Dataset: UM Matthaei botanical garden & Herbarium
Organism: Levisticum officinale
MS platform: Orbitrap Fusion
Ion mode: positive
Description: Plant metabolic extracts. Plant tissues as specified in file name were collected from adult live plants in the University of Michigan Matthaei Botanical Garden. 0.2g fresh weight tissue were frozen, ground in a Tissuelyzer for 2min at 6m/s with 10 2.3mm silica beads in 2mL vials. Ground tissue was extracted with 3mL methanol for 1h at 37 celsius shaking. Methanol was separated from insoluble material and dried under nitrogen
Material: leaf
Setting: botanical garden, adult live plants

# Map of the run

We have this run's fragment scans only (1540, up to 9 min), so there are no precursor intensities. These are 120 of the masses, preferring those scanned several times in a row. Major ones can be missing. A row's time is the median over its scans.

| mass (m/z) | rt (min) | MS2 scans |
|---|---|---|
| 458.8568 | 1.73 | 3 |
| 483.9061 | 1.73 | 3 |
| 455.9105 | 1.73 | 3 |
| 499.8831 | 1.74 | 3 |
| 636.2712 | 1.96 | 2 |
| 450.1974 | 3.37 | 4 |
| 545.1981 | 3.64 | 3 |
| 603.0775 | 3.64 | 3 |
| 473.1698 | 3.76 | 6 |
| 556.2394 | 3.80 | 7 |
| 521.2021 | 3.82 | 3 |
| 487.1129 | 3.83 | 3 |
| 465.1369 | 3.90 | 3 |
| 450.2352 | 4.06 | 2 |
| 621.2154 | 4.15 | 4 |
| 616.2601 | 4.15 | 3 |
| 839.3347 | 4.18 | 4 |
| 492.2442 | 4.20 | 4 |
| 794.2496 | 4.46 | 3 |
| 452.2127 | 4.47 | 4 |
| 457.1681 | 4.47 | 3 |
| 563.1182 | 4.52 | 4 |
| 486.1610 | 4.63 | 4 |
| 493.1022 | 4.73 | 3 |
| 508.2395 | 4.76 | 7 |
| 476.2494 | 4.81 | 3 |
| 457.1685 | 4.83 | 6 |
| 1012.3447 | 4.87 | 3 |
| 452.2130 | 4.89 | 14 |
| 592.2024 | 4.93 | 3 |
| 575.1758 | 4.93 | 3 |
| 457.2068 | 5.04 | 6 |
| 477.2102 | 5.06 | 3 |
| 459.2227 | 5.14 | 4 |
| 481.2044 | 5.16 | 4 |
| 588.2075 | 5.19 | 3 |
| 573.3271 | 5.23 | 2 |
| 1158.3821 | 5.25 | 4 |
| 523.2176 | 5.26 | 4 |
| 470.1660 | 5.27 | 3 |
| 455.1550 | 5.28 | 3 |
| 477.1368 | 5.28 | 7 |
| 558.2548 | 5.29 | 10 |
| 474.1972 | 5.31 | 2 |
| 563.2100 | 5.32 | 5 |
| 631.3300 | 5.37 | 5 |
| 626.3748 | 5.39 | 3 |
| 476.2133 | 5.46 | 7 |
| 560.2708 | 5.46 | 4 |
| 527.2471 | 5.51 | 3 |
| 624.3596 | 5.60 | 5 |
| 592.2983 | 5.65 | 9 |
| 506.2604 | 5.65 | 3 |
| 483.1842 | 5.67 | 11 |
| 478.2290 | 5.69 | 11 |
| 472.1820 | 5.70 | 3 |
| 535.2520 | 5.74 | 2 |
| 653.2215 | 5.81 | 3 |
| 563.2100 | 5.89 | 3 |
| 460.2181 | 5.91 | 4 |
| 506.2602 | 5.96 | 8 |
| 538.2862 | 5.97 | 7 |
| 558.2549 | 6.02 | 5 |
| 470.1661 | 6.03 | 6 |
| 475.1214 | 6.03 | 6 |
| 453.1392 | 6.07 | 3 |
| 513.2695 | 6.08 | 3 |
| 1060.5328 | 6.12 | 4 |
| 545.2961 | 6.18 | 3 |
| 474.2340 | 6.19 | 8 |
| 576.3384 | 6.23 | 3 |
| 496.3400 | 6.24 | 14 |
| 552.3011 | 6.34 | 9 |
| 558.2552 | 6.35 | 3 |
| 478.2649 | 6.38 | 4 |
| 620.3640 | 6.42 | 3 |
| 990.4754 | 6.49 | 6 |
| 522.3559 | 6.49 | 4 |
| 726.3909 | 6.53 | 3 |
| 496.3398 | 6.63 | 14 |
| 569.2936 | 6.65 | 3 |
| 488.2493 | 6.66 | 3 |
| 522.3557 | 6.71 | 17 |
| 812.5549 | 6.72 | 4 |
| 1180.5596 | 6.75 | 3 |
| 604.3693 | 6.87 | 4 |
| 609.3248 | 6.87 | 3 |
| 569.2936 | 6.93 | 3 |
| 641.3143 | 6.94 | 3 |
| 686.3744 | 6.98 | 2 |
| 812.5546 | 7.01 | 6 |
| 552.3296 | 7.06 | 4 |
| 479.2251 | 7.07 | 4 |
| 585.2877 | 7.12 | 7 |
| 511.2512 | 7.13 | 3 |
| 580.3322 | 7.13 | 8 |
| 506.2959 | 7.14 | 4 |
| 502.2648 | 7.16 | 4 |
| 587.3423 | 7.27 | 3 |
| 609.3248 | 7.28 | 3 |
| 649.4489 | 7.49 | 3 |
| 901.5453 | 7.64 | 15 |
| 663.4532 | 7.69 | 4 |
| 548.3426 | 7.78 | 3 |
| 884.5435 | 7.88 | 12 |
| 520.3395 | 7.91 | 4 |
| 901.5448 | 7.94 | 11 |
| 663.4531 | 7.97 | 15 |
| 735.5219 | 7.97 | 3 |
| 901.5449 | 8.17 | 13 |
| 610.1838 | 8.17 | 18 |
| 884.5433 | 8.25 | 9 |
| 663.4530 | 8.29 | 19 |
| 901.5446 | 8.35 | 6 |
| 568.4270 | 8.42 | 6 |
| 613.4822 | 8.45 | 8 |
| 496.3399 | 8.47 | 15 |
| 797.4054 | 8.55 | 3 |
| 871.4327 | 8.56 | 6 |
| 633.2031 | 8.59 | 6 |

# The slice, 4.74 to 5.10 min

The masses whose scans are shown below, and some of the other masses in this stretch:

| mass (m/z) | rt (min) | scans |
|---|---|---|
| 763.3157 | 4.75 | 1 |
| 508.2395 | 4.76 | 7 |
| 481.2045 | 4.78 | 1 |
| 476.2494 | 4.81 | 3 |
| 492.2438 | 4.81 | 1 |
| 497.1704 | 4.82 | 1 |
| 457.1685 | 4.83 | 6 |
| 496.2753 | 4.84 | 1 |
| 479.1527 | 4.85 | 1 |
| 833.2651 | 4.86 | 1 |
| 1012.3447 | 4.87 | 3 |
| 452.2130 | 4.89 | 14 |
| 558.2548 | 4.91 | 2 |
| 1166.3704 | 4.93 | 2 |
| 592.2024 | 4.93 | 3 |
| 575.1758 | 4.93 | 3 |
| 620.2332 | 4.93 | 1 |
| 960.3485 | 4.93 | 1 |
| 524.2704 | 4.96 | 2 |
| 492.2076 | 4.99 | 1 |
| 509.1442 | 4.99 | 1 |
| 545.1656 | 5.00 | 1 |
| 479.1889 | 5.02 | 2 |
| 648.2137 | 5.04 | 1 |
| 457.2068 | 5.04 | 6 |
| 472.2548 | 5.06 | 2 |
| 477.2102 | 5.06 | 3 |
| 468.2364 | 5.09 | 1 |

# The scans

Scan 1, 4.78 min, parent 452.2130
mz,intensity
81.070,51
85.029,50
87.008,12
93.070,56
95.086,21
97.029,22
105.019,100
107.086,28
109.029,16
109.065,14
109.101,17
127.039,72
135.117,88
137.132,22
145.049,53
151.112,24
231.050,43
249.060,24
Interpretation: C19H34NO11+; most likely C19H30O11 as [M+NH4]+. No structure assigned. Estimated probability 0.99.
Peak formulas, by exact mass:
  249.060: C9H13O8+
  231.050: C9H11O7+
  151.112: C10H15O+
  145.049: C6H9O4+
  137.132: C10H17+
  135.117: C10H15+
  127.039: C6H7O3+
  109.101: C8H13+
  109.065: C7H9O+
  109.029: C6H5O2+
  107.086: C8H11+
  105.019: C3H5O4+
  97.029: C5H5O2+
  95.086: C7H11+
  93.070: C7H9+
  87.008: C3H3O3+
  85.029: C4H5O2+
  81.070: C6H9+

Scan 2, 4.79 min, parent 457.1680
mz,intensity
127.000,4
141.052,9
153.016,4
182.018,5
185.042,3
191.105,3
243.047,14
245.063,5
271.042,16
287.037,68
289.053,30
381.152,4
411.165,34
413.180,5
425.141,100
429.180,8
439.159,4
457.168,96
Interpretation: Appears at about the same time as scan 1, and the two masses fit one molecule, C19H30O11, as [M+NH4]+ there and [M+Na]+ here. The ion is then C19H30NaO11+.
Peak formulas, by exact mass:
  457.168: C19H30NaO11+ precursor
  425.141: C18H26NaO10+ loss of CH4O
  413.180: C18H30NaO9+ loss of CO2
  289.053: C9H14NaO9+
  287.037: C9H12NaO9+
  271.042: C9H12NaO8+
  245.063: C8H14NaO7+
  243.047: C8H12NaO7+
  141.052: C5H10NaO3+
  127.000: C3H4NaO4+

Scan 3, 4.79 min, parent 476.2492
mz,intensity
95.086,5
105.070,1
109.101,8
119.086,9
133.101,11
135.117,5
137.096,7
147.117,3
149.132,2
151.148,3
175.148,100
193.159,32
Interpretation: C22H38NO10+; most likely C22H34O10 as [M+NH4]+. No structure assigned. Estimated probability 0.97.
Ranked candidates for C22H34O10 [M+NH4]+:
  CC1=CC(=O)CC(C)(C)C1CCC(C)OC1OC(COC(=O)CC(=O)O)C(O)C(O)C1O (0.26)
  none of these (0.74)
Peak formulas, by exact mass:
  193.159: C13H21O+
  175.148: C13H19+
  137.096: C9H13O+
  135.117: C10H15+
  133.101: C10H13+
  119.086: C9H11+
  109.101: C8H13+
  95.086: C7H11+

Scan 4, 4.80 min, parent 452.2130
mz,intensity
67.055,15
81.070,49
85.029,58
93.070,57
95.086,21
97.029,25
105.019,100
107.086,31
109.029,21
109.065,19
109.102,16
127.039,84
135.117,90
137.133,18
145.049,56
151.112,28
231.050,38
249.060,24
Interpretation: C19H34NO11+; most likely C19H30O11 as [M+NH4]+. No structure assigned. Estimated probability 0.96.
Peak formulas, by exact mass:
  249.060: C9H13O8+
  231.050: C9H11O7+
  151.112: C10H15O+
  145.049: C6H9O4+
  137.133: C10H17+
  135.117: C10H15+
  127.039: C6H7O3+
  109.102: C8H13+
  109.065: C7H9O+
  109.029: C6H5O2+
  107.086: C8H11+
  105.019: C3H5O4+
  97.029: C5H5O2+
  95.086: C7H11+
  93.070: C7H9+
  85.029: C4H5O2+
  81.070: C6H9+
  67.055: C5H7+

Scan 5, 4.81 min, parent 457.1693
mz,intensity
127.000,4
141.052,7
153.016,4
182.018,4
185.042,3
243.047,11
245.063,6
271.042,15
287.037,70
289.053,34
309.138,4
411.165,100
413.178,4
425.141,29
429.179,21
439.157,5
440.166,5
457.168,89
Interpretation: Appears at about the same time as scan 1, and together they fit one molecule, C19H30O11, as [M+NH4]+ there and [M+Na]+ here. So this ion is probably C19H30NaO11+.
Peak formulas, by exact mass:
  457.168: C19H30NaO11+ precursor
  439.157: C19H28NaO10+ loss of H2O
  425.141: C18H26NaO10+ loss of CH4O
  413.178: C18H30NaO9+ loss of CO2
  289.053: C9H14NaO9+
  287.037: C9H12NaO9+
  271.042: C9H12NaO8+
  245.063: C8H14NaO7+
  243.047: C8H12NaO7+
  141.052: C5H10NaO3+
  127.000: C3H4NaO4+

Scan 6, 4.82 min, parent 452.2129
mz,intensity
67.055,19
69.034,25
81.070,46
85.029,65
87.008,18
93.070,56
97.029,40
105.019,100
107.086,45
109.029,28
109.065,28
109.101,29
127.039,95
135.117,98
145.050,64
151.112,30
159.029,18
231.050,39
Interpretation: C19H34NO11+; most likely C19H30O11 as [M+NH4]+. No structure assigned. Estimated probability 0.96.
Peak formulas, by exact mass:
  231.050: C9H11O7+
  159.029: C6H7O5+
  151.112: C10H15O+
  145.050: C6H9O4+
  135.117: C10H15+
  127.039: C6H7O3+
  109.101: C8H13+
  109.065: C7H9O+
  109.029: C6H5O2+
  107.086: C8H11+
  105.019: C3H5O4+
  97.029: C5H5O2+
  93.070: C7H9+
  87.008: C3H3O3+
  85.029: C4H5O2+
  81.070: C6H9+
  69.034: C4H5O+
  67.055: C5H7+

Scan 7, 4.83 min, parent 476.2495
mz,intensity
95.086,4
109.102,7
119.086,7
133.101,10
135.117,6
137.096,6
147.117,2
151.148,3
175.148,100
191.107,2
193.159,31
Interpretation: C22H38NO10+; most likely C22H34O10 as [M+NH4]+. No structure assigned. Estimated probability 0.97.
Ranked candidates for C22H34O10 [M+NH4]+:
  CC1=CC(=O)CC(C)(C)C1CCC(C)OC1OC(COC(=O)CC(=O)O)C(O)C(O)C1O (0.26)
  none of these (0.74)
Peak formulas, by exact mass:
  193.159: C13H21O+
  175.148: C13H19+
  137.096: C9H13O+
  135.117: C10H15+
  133.101: C10H13+
  119.086: C9H11+
  109.102: C8H13+
  95.086: C7H11+

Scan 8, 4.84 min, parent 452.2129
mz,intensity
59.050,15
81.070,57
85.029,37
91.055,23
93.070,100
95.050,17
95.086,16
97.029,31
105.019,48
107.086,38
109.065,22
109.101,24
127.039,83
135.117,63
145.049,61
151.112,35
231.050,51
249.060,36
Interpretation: C19H34NO11+; most likely C19H30O11 as [M+NH4]+. No structure assigned. Estimated probability 0.98.
Peak formulas, by exact mass:
  249.060: C9H13O8+
  231.050: C9H11O7+
  151.112: C10H15O+
  145.049: C6H9O4+
  135.117: C10H15+
  127.039: C6H7O3+
  109.101: C8H13+
  109.065: C7H9O+
  107.086: C8H11+
  105.019: C3H5O4+
  97.029: C5H5O2+
  95.086: C7H11+
  95.050: C6H7O+
  93.070: C7H9+
  91.055: C7H7+
  85.029: C4H5O2+
  81.070: C6H9+
  59.050: C3H7O+

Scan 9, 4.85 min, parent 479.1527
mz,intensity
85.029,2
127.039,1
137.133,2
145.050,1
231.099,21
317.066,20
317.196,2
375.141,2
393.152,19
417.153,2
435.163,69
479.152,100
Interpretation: C21H28NaO11+; most likely C21H28O11 as [M+Na]+. No structure assigned. Estimated probability 0.96.
Peak formulas, by exact mass:
  479.152: C21H28NaO11+ precursor
  435.163: C20H28NaO9+ loss of CO2
  393.152: C18H26NaO8+ loss of C3H2O3
  231.099: C12H16NaO3+

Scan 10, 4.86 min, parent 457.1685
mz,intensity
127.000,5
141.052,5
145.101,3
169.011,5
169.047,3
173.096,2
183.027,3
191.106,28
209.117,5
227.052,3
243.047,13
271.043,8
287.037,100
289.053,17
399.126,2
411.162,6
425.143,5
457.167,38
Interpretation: Elutes with scan 1, and the two masses fit one molecule, C19H30O11, as [M+NH4]+ there and [M+Na]+ here. So this ion is probably C19H30NaO11+.
Peak formulas, by exact mass:
  457.167: C19H30NaO11+ precursor
  425.143: C18H26NaO10+ loss of CH4O
  411.162: C18H28NaO9+ loss of CH2O2
  289.053: C9H14NaO9+
  287.037: C9H12NaO9+
  271.043: C9H12NaO8+
  243.047: C8H12NaO7+
  209.117: C12H17O3+
  191.106: C12H15O2+
  169.011: C5H6NaO5+
  141.052: C5H10NaO3+
  127.000: C3H4NaO4+

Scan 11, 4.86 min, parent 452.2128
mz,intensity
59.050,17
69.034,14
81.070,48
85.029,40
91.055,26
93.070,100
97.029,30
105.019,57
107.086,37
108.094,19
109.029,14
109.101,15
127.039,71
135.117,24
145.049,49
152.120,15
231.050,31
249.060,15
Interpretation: C19H34NO11+; most likely C19H30O11 as [M+NH4]+. No structure assigned. Estimated probability 0.99.
Peak formulas, by exact mass:
  249.060: C9H13O8+
  231.050: C9H11O7+
  145.049: C6H9O4+
  135.117: C10H15+
  127.039: C6H7O3+
  109.101: C8H13+
  109.029: C6H5O2+
  107.086: C8H11+
  105.019: C3H5O4+
  97.029: C5H5O2+
  93.070: C7H9+
  91.055: C7H7+
  85.029: C4H5O2+
  81.070: C6H9+
  69.034: C4H5O+
  59.050: C3H7O+

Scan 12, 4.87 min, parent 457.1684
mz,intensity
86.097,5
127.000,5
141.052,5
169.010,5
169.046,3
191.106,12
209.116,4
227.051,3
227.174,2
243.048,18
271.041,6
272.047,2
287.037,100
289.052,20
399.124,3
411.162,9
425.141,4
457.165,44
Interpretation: Comes out with scan 1, and together they fit one molecule, C19H30O11, as [M+NH4]+ there and [M+Na]+ here. That would make the ion C19H30NaO11+.
Peak formulas, by exact mass:
  457.165: C19H30NaO11+ precursor
  411.162: C18H28NaO9+ loss of CH2O2
  289.052: C9H14NaO9+
  287.037: C9H12NaO9+
  243.048: C8H12NaO7+
  209.116: C10H18NaO3+
  191.106: C12H15O2+
  141.052: C5H10NaO3+
  127.000: C3H4NaO4+

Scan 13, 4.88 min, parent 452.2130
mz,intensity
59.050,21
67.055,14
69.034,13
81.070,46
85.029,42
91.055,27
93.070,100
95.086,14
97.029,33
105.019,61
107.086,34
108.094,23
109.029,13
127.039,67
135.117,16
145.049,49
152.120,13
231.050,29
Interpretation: C19H34NO11+; most likely C19H30O11 as [M+NH4]+. No structure assigned. Estimated probability 0.99.
Peak formulas, by exact mass:
  231.050: C9H11O7+
  145.049: C6H9O4+
  135.117: C10H15+
  127.039: C6H7O3+
  109.029: C6H5O2+
  107.086: C8H11+
  105.019: C3H5O4+
  97.029: C5H5O2+
  95.086: C7H11+
  93.070: C7H9+
  91.055: C7H7+
  85.029: C4H5O2+
  81.070: C6H9+
  69.034: C4H5O+
  67.055: C5H7+
  59.050: C3H7O+

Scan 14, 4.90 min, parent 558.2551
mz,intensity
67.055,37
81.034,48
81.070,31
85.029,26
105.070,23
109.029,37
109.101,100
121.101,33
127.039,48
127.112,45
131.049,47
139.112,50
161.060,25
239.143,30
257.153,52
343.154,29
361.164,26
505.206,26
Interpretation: C26H40NO12+; most likely C26H36O12 as [M+NH4]+. No structure assigned. Estimated probability 0.93.
Peak formulas, by exact mass:
  505.206: C26H33O10+ loss of 2 H2O + NH3
  361.164: C20H25O6+
  257.153: C17H21O2+
  239.143: C17H19O+
  161.060: C10H9O2+
  139.112: C9H15O+
  131.049: C9H7O+
  127.112: C8H15O+
  127.039: C6H7O3+
  121.101: C9H13+
  109.101: C8H13+
  109.029: C6H5O2+
  105.070: C8H9+
  85.029: C4H5O2+
  81.070: C6H9+
  81.034: C5H5O+
  67.055: C5H7+

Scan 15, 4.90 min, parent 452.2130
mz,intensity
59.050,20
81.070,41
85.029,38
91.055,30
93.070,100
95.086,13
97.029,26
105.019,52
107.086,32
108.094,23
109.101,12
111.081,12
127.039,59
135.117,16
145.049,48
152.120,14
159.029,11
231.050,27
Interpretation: C19H34NO11+; most likely C19H30O11 as [M+NH4]+. No structure assigned. Estimated probability 0.99.
Peak formulas, by exact mass:
  231.050: C9H11O7+
  159.029: C6H7O5+
  145.049: C6H9O4+
  135.117: C10H15+
  127.039: C6H7O3+
  111.081: C7H11O+
  109.101: C8H13+
  107.086: C8H11+
  105.019: C3H5O4+
  97.029: C5H5O2+
  95.086: C7H11+
  93.070: C7H9+
  91.055: C7H7+
  85.029: C4H5O2+
  81.070: C6H9+
  59.050: C3H7O+

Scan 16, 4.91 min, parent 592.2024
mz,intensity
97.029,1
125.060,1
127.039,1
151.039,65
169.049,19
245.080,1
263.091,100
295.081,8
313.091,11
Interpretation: C28H34NO13+; most likely C28H30O13 as [M+NH4]+. No structure assigned. Estimated probability 1.00.
Ranked candidates for C28H30O13 [M+NH4]+:
  COc1cc(C(=O)OCC2OC(OC(C)(C)C3Cc4cc5ccc(=O)oc5c(O)c4O3)C(O)C(O)C2O)ccc1O (0.13)
  none of these (0.87)
Peak formulas, by exact mass:
  313.091: C14H17O8+
  295.081: C14H15O7+
  263.091: C14H15O5+
  169.049: C8H9O4+
  151.039: C8H7O3+

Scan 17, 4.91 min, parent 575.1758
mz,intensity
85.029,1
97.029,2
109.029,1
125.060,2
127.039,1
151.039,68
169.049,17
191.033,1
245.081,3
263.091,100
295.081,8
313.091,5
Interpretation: Elutes with scan 16, and together they fit one molecule, C28H30O13, as [M+NH4]+ there and [M+H]+ here. The ion is then C28H31O13+.
Ranked candidates for C28H30O13 [M+H]+:
  COc1cc(C(=O)OCC2OC(OC(C)(C)C3Cc4cc5ccc(=O)oc5c(O)c4O3)C(O)C(O)C2O)ccc1O (0.48)
  none of these (0.52)
Peak formulas, by exact mass:
  313.091: C14H17O8+
  295.081: C14H15O7+
  263.091: C14H15O5+
  169.049: C8H9O4+
  151.039: C8H7O3+

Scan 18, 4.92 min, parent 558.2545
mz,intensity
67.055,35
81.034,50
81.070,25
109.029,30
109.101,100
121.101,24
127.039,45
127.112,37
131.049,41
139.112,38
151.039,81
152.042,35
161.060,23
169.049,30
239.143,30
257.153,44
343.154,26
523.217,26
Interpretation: C26H40NO12+; most likely C26H36O12 as [M+NH4]+. No structure assigned. Estimated probability 0.93.
Peak formulas, by exact mass:
  523.217: C26H35O11+ loss of H2O + NH3
  257.153: C17H21O2+
  239.143: C17H19O+
  169.049: C8H9O4+
  161.060: C10H9O2+
  151.039: C8H7O3+
  139.112: C9H15O+
  131.049: C9H7O+
  127.112: C8H15O+
  127.039: C6H7O3+
  121.101: C9H13+
  109.101: C8H13+
  109.029: C6H5O2+
  81.070: C6H9+
  81.034: C5H5O+
  67.055: C5H7+

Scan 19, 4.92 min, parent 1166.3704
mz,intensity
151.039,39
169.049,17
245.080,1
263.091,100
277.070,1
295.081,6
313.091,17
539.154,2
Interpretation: Appears at about the same time as scan 16, and the two masses fit one molecule, C28H30O13, as [M+NH4]+ there and [2M+NH4]+ here. The ion is then C56H64NO26+.
Peak formulas, by exact mass:
  313.091: C14H17O8+
  295.081: C14H15O7+
  263.091: C14H15O5+
  169.049: C8H9O4+
  151.039: C8H7O3+

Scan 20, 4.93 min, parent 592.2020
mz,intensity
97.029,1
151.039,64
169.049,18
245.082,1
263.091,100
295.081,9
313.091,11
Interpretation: C28H34NO13+; most likely C28H30O13 as [M+NH4]+. No structure assigned. Estimated probability 1.00.
Ranked candidates for C28H30O13 [M+NH4]+:
  COc1cc(C(=O)OCC2OC(OC(C)(C)C3Cc4cc5ccc(=O)oc5c(O)c4O3)C(O)C(O)C2O)ccc1O (0.13)
  none of these (0.87)
Peak formulas, by exact mass:
  313.091: C14H17O8+
  295.081: C14H15O7+
  263.091: C14H15O5+
  169.049: C8H9O4+
  151.039: C8H7O3+

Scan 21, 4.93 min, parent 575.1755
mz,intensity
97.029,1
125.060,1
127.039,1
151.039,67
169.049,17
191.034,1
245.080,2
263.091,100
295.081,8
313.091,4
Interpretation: Elutes with scan 16, and together they fit one molecule, C28H30O13, as [M+NH4]+ there and [M+H]+ here. So this ion is probably C28H31O13+.
Ranked candidates for C28H30O13 [M+H]+:
  COc1cc(C(=O)OCC2OC(OC(C)(C)C3Cc4cc5ccc(=O)oc5c(O)c4O3)C(O)C(O)C2O)ccc1O (0.48)
  none of these (0.52)
Peak formulas, by exact mass:
  313.091: C14H17O8+
  295.081: C14H15O7+
  263.091: C14H15O5+
  169.049: C8H9O4+
  151.039: C8H7O3+

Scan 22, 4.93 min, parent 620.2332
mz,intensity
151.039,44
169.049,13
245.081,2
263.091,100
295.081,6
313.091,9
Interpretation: C30H38NO13+; most likely C30H34O13 as [M+NH4]+. No structure assigned. Estimated probability 0.98.
Peak formulas, by exact mass:
  313.091: C14H17O8+
  295.081: C14H15O7+
  263.091: C14H15O5+
  169.049: C8H9O4+
  151.039: C8H7O3+

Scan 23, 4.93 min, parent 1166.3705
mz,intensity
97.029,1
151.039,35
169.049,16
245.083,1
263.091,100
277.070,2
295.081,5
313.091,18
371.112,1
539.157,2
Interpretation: Elutes with scan 16, and together they fit one molecule, C28H30O13, as [M+NH4]+ there and [2M+NH4]+ here. The ion is then C56H64NO26+.
Peak formulas, by exact mass:
  313.091: C14H17O8+
  295.081: C14H15O7+
  263.091: C14H15O5+
  169.049: C8H9O4+
  151.039: C8H7O3+

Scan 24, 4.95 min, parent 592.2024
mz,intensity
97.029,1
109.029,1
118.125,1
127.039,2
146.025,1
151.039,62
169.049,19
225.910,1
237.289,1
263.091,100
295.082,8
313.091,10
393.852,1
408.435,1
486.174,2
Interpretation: C28H34NO13+; most likely C28H30O13 as [M+NH4]+. No structure assigned. Estimated probability 1.00.
Ranked candidates for C28H30O13 [M+NH4]+:
  COc1cc(C(=O)OCC2OC(OC(C)(C)C3Cc4cc5ccc(=O)oc5c(O)c4O3)C(O)C(O)C2O)ccc1O (0.13)
  none of these (0.87)
Peak formulas, by exact mass:
  295.082: C14H15O7+
  263.091: C14H15O5+
  169.049: C8H9O4+
  151.039: C8H7O3+

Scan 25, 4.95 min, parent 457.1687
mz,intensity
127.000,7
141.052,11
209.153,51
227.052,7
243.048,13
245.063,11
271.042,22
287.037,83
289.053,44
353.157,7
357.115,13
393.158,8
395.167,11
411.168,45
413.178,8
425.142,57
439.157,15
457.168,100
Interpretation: Comes out with scan 1, and the two masses fit one molecule, C19H30O11, as [M+NH4]+ there and [M+Na]+ here. That would make the ion C19H30NaO11+.
Peak formulas, by exact mass:
  457.168: C19H30NaO11+ precursor
  439.157: C19H28NaO10+ loss of H2O
  425.142: C18H26NaO10+ loss of CH4O
  413.178: C18H30NaO9+ loss of CO2
  357.115: C14H22NaO9+
  353.157: C16H26NaO7+
  289.053: C9H14NaO9+
  287.037: C9H12NaO9+
  271.042: C9H12NaO8+
  245.063: C8H14NaO7+
  243.048: C8H12NaO7+
  227.052: C8H12NaO6+
  209.153: C13H21O2+
  141.052: C5H10NaO3+
  127.000: C3H4NaO4+

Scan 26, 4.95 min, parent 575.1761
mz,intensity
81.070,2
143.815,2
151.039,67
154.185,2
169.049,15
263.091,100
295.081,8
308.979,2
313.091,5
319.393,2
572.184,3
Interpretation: Comes out with scan 16, and the two masses fit one molecule, C28H30O13, as [M+NH4]+ there and [M+H]+ here. That would make the ion C28H31O13+.
Ranked candidates for C28H30O13 [M+H]+:
  COc1cc(C(=O)OCC2OC(OC(C)(C)C3Cc4cc5ccc(=O)oc5c(O)c4O3)C(O)C(O)C2O)ccc1O (0.48)
  none of these (0.52)
Peak formulas, by exact mass:
  295.081: C14H15O7+
  263.091: C14H15O5+
  169.049: C8H9O4+
  151.039: C8H7O3+

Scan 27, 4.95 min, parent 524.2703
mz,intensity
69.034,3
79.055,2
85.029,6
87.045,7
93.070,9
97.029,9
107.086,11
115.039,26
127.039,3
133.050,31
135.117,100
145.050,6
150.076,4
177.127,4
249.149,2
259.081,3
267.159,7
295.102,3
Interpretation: C23H42NO12+; most likely C23H38O12 as [M+NH4]+. No structure assigned. Estimated probability 0.99.
Peak formulas, by exact mass:
  267.159: C15H23O4+
  145.050: C6H9O4+
  135.117: C10H15+
  133.050: C5H9O4+
  115.039: C5H7O3+
  107.086: C8H11+
  97.029: C5H5O2+
  93.070: C7H9+
  87.045: C4H7O2+
  85.029: C4H5O2+

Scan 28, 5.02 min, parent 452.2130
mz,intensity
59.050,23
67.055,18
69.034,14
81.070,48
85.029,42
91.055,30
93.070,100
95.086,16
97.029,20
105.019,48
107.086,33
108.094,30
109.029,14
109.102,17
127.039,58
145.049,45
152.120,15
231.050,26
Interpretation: C19H34NO11+; most likely C19H30O11 as [M+NH4]+. No structure assigned. Estimated probability 0.99.
Peak formulas, by exact mass:
  231.050: C9H11O7+
  145.049: C6H9O4+
  127.039: C6H7O3+
  109.102: C8H13+
  109.029: C6H5O2+
  107.086: C8H11+
  105.019: C3H5O4+
  97.029: C5H5O2+
  95.086: C7H11+
  93.070: C7H9+
  91.055: C7H7+
  85.029: C4H5O2+
  81.070: C6H9+
  69.034: C4H5O+
  67.055: C5H7+
  59.050: C3H7O+

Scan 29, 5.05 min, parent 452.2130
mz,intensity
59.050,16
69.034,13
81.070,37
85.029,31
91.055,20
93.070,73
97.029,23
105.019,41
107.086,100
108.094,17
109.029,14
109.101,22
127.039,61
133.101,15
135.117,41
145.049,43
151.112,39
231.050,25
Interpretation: C19H34NO11+; most likely C19H30O11 as [M+NH4]+. No structure assigned. Estimated probability 0.97.
Peak formulas, by exact mass:
  231.050: C9H11O7+
  151.112: C10H15O+
  145.049: C6H9O4+
  135.117: C10H15+
  133.101: C10H13+
  127.039: C6H7O3+
  109.101: C8H13+
  109.029: C6H5O2+
  107.086: C8H11+
  105.019: C3H5O4+
  97.029: C5H5O2+
  93.070: C7H9+
  91.055: C7H7+
  85.029: C4H5O2+
  81.070: C6H9+
  69.034: C4H5O+
  59.050: C3H7O+

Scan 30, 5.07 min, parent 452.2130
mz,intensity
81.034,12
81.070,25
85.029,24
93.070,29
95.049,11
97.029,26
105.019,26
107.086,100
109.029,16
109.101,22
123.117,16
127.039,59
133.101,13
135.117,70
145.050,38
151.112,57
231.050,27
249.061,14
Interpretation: C19H34NO11+; most likely C19H30O11 as [M+NH4]+. No structure assigned. Estimated probability 0.97.
Peak formulas, by exact mass:
  249.061: C9H13O8+
  231.050: C9H11O7+
  151.112: C10H15O+
  145.050: C6H9O4+
  135.117: C10H15+
  133.101: C10H13+
  127.039: C6H7O3+
  123.117: C9H15+
  109.101: C8H13+
  109.029: C6H5O2+
  107.086: C8H11+
  105.019: C3H5O4+
  97.029: C5H5O2+
  95.049: C6H7O+
  93.070: C7H9+
  85.029: C4H5O2+
  81.070: C6H9+
  81.034: C5H5O+

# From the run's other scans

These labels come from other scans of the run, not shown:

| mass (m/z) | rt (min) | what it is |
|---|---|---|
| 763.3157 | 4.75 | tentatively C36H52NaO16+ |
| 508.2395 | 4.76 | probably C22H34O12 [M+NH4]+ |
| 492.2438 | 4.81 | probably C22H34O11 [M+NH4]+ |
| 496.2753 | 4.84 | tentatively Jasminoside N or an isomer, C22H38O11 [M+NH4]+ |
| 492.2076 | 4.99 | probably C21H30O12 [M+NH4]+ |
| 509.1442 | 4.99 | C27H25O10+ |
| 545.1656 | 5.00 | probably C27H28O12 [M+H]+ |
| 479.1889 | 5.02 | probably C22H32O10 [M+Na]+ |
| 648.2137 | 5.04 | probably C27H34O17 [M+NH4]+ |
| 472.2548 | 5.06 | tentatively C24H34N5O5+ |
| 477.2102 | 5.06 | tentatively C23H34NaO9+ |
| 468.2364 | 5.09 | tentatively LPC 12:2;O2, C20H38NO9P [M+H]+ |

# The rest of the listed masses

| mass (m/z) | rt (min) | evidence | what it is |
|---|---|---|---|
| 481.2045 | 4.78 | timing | probably [M+Na]+ of the molecule that gives 476.2494 (C22H34O10) |
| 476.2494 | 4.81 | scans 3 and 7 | probably C22H34O10 [M+NH4]+ |
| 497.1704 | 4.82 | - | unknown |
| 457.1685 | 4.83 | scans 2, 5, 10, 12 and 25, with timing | probably [M+Na]+ of the molecule that gives 452.2130 (C19H30O11) |
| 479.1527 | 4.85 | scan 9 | probably C21H28O11 [M+Na]+ |
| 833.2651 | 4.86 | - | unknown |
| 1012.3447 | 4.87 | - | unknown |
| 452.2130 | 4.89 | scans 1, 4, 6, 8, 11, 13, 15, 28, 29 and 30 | probably C19H30O11 [M+NH4]+ |
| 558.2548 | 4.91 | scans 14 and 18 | probably C26H36O12 [M+NH4]+ |
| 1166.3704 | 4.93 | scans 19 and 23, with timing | probably [2M+NH4]+ of the molecule that gives 575.1758 (C28H30O13) |
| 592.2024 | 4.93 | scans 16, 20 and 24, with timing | probably [M+NH4]+ of the molecule that gives 575.1758 (C28H30O13) |
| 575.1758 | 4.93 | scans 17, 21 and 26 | probably C28H30O13 [M+H]+ |
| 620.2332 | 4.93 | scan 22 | probably C30H34O13 [M+NH4]+ |
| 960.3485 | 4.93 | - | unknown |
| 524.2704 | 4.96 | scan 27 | probably C23H38O12 [M+NH4]+ |
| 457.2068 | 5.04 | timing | probably [M+H]+ of the molecule that gives 479.1889 (C22H32O10) |

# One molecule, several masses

- At 4.81 min, 2 masses probably come from one molecule, C22H34O10: 476.2494 [M+NH4]+ and 481.2045 [M+Na]+.
- At 4.89 min, 2 masses probably come from one molecule, C19H30O11: 452.2130 [M+NH4]+ and 457.1685 [M+Na]+.
- At 4.93 min, 3 masses probably come from one molecule, C28H30O13: 575.1758 [M+H]+, 592.2024 [M+NH4]+ and 1166.3704 [2M+NH4]+.
- At 5.02 min, 2 masses probably come from one molecule, C22H32O10: 479.1889 [M+Na]+ and 457.2068 [M+H]+.